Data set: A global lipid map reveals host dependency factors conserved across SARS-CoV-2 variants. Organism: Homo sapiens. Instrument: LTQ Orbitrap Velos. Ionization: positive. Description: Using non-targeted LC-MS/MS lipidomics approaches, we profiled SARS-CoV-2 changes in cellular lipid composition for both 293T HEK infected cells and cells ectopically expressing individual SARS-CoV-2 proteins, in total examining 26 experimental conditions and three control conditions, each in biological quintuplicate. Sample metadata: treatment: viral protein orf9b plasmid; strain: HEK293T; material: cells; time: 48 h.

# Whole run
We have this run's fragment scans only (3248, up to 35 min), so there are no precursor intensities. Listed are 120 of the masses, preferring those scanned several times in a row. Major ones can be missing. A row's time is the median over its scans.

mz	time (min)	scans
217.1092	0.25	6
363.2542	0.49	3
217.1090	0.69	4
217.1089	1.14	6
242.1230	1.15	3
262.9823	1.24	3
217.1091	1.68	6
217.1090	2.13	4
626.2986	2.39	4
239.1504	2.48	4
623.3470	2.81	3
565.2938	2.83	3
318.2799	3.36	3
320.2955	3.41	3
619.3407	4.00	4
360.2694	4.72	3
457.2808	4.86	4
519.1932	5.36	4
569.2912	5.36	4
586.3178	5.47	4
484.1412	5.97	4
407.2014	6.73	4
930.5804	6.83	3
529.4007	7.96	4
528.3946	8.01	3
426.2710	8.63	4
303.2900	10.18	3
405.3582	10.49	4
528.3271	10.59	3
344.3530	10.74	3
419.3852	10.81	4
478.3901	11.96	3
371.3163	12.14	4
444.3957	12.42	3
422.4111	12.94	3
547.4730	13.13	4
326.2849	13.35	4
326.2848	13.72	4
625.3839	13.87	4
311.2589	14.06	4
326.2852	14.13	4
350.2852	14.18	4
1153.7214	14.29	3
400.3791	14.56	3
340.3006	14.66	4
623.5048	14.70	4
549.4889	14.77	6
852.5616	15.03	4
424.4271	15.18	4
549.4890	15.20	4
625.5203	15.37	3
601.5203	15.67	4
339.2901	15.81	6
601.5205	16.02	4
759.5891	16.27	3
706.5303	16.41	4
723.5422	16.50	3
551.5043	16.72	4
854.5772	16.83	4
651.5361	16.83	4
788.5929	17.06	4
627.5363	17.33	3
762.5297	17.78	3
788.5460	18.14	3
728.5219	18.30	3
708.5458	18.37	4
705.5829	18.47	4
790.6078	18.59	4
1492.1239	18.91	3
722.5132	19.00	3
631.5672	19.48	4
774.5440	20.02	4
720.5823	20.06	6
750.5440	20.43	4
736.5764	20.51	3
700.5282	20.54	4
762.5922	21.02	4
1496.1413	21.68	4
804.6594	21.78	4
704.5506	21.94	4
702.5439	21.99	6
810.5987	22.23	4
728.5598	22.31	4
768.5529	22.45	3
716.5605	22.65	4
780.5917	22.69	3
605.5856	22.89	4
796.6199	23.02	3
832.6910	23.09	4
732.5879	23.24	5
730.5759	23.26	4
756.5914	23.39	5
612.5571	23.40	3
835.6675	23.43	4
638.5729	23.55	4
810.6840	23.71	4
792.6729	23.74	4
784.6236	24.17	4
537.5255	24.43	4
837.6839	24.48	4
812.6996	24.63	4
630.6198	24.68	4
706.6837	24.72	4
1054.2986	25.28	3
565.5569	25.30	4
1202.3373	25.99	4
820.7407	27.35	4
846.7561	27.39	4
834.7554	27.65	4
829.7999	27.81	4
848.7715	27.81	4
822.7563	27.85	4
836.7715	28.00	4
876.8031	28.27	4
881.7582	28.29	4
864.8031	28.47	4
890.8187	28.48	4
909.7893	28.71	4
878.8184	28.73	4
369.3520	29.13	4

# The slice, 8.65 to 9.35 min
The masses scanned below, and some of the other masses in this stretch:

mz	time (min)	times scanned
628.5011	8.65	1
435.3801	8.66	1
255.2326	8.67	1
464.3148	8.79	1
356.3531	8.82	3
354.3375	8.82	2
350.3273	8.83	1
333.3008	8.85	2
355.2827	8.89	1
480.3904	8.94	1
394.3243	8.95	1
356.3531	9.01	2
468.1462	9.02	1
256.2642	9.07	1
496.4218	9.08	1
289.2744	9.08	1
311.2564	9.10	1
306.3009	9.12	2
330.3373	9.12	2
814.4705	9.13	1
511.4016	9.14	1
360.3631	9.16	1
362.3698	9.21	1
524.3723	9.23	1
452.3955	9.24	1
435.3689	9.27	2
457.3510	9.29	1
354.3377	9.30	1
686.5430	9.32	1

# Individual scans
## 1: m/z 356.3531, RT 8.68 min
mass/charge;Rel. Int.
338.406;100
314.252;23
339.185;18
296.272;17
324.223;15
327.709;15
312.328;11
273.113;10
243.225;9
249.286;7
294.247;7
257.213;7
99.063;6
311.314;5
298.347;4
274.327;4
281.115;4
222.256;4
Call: Best ion formula, uncertain: C22H46NO2+. Much of the strong signal is not assigned to this ion.

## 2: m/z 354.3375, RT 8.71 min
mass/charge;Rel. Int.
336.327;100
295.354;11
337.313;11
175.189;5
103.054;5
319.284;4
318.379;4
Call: Ion formula C22H44NO2+; adduct and structure open. Estimated probability 0.96.
Peak assignments: 103.054 = C8H7+; 336.327 = C22H42NO+ loss of H2O

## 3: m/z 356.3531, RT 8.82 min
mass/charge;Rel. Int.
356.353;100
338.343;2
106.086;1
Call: Best ion formula, uncertain: C22H46NO2+. This scan alone may not settle the call. Estimated probability 0.84.
Peak assignments: 106.086 = C4H12NO2+; 338.343 = C22H44NO+ loss of H2O; 356.353 = precursor

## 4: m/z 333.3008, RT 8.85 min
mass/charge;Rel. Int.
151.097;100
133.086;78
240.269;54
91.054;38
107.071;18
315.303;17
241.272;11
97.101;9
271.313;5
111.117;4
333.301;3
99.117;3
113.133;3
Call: C19H41O4+; most likely C19H40O4 as [M+H]+. No structure assigned. Estimated probability 0.93.
Possible structures for C19H40O4 [M+H]+ (probability): 2-[2-(2-tridecoxyethoxy)ethoxy]ethanol, CCCCCCCCCCCCCOCCOCCOCCO (0.28); 2-[2-[2-(11-methyldodecoxy)ethoxy]ethoxy]ethanol, CC(C)CCCCCCCCCCOCCOCCOCCO (0.08); not listed (0.64)
Peak assignments: 91.054 = C7H7+; 97.101 = C7H13+; 107.071 = C4H11O3+; 151.097 = C6H15O4+; 333.301 = precursor

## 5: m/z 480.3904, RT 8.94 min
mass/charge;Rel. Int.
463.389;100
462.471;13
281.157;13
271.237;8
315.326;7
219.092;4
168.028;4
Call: Formula candidates: C25H54NO7+ 0.23. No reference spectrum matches.

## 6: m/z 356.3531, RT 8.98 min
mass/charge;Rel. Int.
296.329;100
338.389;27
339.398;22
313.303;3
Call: Best ion formula, uncertain: C22H46NO2+.

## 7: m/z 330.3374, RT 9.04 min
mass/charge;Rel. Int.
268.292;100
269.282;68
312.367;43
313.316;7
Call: Best ion formula, uncertain: C20H44NO2+. Much of the strong signal is not assigned to this ion.

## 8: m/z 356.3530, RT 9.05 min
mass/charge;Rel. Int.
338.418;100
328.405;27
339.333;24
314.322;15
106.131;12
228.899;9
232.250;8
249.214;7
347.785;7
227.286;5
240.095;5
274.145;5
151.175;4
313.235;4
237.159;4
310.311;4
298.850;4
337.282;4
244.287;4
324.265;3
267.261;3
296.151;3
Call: Best ion formula, uncertain: C22H46NO2+. Much of the strong signal is not assigned to this ion.

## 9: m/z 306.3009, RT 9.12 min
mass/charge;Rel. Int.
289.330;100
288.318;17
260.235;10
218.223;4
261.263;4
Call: Best ion formula, uncertain: C17H40NO3+. Another ion of the same compound would help confirm this. Much of the strong signal is not assigned to this ion.

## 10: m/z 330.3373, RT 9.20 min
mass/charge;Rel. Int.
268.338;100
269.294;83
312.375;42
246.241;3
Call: Best ion formula, uncertain: C20H44NO2+. This scan alone may not settle the call. Much of the strong signal is not assigned to this ion.

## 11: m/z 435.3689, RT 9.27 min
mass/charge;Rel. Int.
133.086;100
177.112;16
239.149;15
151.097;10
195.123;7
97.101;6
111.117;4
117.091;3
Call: [M+H]+ of C24H50O6; a weak lead is CCCCCCCCCCCCCCOCCOCCOCCOCCOCCO or something close to it. Estimated probability 0.54.
Peak assignments: 97.101 = C7H13+; 111.117 = C8H15+; 151.097 = C6H15O4+; 195.123 = C8H19O5+; 239.149 = C10H23O6+

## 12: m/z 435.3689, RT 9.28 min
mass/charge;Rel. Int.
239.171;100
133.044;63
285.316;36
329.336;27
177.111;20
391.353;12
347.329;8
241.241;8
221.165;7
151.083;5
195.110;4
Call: Ion formula C24H51O6+; adduct and structure open. This scan alone may not settle the call. Much of the strong signal is not assigned to this ion.

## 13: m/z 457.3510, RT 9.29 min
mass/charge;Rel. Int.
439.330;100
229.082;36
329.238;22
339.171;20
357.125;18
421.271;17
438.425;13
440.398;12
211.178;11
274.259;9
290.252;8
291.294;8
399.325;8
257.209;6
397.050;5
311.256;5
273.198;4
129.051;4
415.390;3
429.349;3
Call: Elutes with scan 11, and together they fit one molecule, C24H50O6, as [M+H]+ there and [M+Na]+ here. So this ion is probably C24H50NaO6+.

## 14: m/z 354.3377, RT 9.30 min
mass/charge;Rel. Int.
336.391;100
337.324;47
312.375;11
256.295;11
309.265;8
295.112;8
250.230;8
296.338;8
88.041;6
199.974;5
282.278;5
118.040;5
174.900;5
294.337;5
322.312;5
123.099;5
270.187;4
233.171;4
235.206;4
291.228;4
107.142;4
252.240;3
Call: Best ion formula, uncertain: C22H44NO2+. Much of the strong signal is not assigned to this ion.

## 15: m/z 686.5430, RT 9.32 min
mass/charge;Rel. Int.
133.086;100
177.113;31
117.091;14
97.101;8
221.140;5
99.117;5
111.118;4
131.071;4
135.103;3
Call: [M+NH4]+ of C35H72O11; a weak lead is CCCCCCCCCCCCCCCOCCOCCOCCOCCOCCOCCOCCOCCOCCOCCO or something close to it. Estimated probability 0.52.
Possible structures for C35H72O11 [M+NH4]+ (probability): CCCCCCCCCCCCCCCOCCOCCOCCOCCOCCOCCOCCOCCOCCOCCO (0.33); not listed (0.67)
Peak assignments: 97.101 = C7H13+; 99.117 = C7H15+; 111.118 = C8H15+; 117.091 = C6H13O2+; 133.086 = C6H13O3+; 177.113 = C8H17O4+

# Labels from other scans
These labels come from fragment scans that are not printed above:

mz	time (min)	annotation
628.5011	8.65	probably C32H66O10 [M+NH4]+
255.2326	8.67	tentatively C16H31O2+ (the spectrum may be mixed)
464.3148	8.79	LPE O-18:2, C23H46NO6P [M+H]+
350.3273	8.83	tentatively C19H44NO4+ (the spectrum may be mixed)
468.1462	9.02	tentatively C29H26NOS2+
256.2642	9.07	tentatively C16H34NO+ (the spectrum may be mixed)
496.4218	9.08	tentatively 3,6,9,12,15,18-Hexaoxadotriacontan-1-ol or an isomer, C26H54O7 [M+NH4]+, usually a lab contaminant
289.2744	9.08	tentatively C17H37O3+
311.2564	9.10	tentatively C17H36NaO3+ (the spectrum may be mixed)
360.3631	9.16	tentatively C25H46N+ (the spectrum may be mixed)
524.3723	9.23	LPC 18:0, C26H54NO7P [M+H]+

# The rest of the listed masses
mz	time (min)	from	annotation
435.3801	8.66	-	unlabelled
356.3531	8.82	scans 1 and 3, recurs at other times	tentatively C22H46NO2+ (the spectrum may be mixed) (perhaps background, or a peak's tail)
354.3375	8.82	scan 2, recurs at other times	C22H44NO2+ (perhaps background, or a peak's tail)
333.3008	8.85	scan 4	probably C19H40O4 [M+H]+
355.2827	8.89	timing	probably [M+Na]+ of the molecule that gives 333.3008 (C19H40O4)
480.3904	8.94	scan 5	unlabelled
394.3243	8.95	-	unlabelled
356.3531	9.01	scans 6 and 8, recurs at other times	tentatively C22H46NO2+ (perhaps background, or a peak's tail)
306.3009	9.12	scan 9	tentatively C17H40NO3+ (the spectrum may be mixed)
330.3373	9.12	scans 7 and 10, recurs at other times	tentatively C20H44NO2+ (the spectrum may be mixed) (perhaps background, or a peak's tail)
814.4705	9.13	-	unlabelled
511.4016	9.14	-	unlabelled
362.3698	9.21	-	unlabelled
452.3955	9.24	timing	probably [M+NH4]+ of the molecule that gives 435.3689 (tentatively CCCCCCCCCCCCCCOCCOCCOCCOCCOCCO or an isomer), usually a lab contaminant
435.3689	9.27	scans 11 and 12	tentatively CCCCCCCCCCCCCCOCCOCCOCCOCCOCCO or an isomer, C24H50O6 [M+H]+, usually a lab contaminant
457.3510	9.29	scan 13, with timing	probably [M+Na]+ of the molecule that gives 435.3689 (tentatively CCCCCCCCCCCCCCOCCOCCOCCOCCOCCO or an isomer), usually a lab contaminant
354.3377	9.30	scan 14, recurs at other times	tentatively C22H44NO2+ (the spectrum may be mixed) (perhaps background, or a peak's tail)
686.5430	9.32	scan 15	tentatively CCCCCCCCCCCCCCCOCCOCCOCCOCCOCCOCCOCCOCCOCCOCCO or an isomer, C35H72O11 [M+NH4]+, usually a lab contaminant

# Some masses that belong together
- At 8.85 min, 2 masses probably come from one molecule, C19H40O4: 333.3008 [M+H]+ and 355.2827 [M+Na]+.
- At 9.27 min, 3 masses probably come from one molecule, tentatively CCCCCCCCCCCCCCOCCOCCOCCOCCOCCO or an isomer (C24H50O6), usually a lab contaminant: 435.3689 [M+H]+, 457.3510 [M+Na]+ and 452.3955 [M+NH4]+.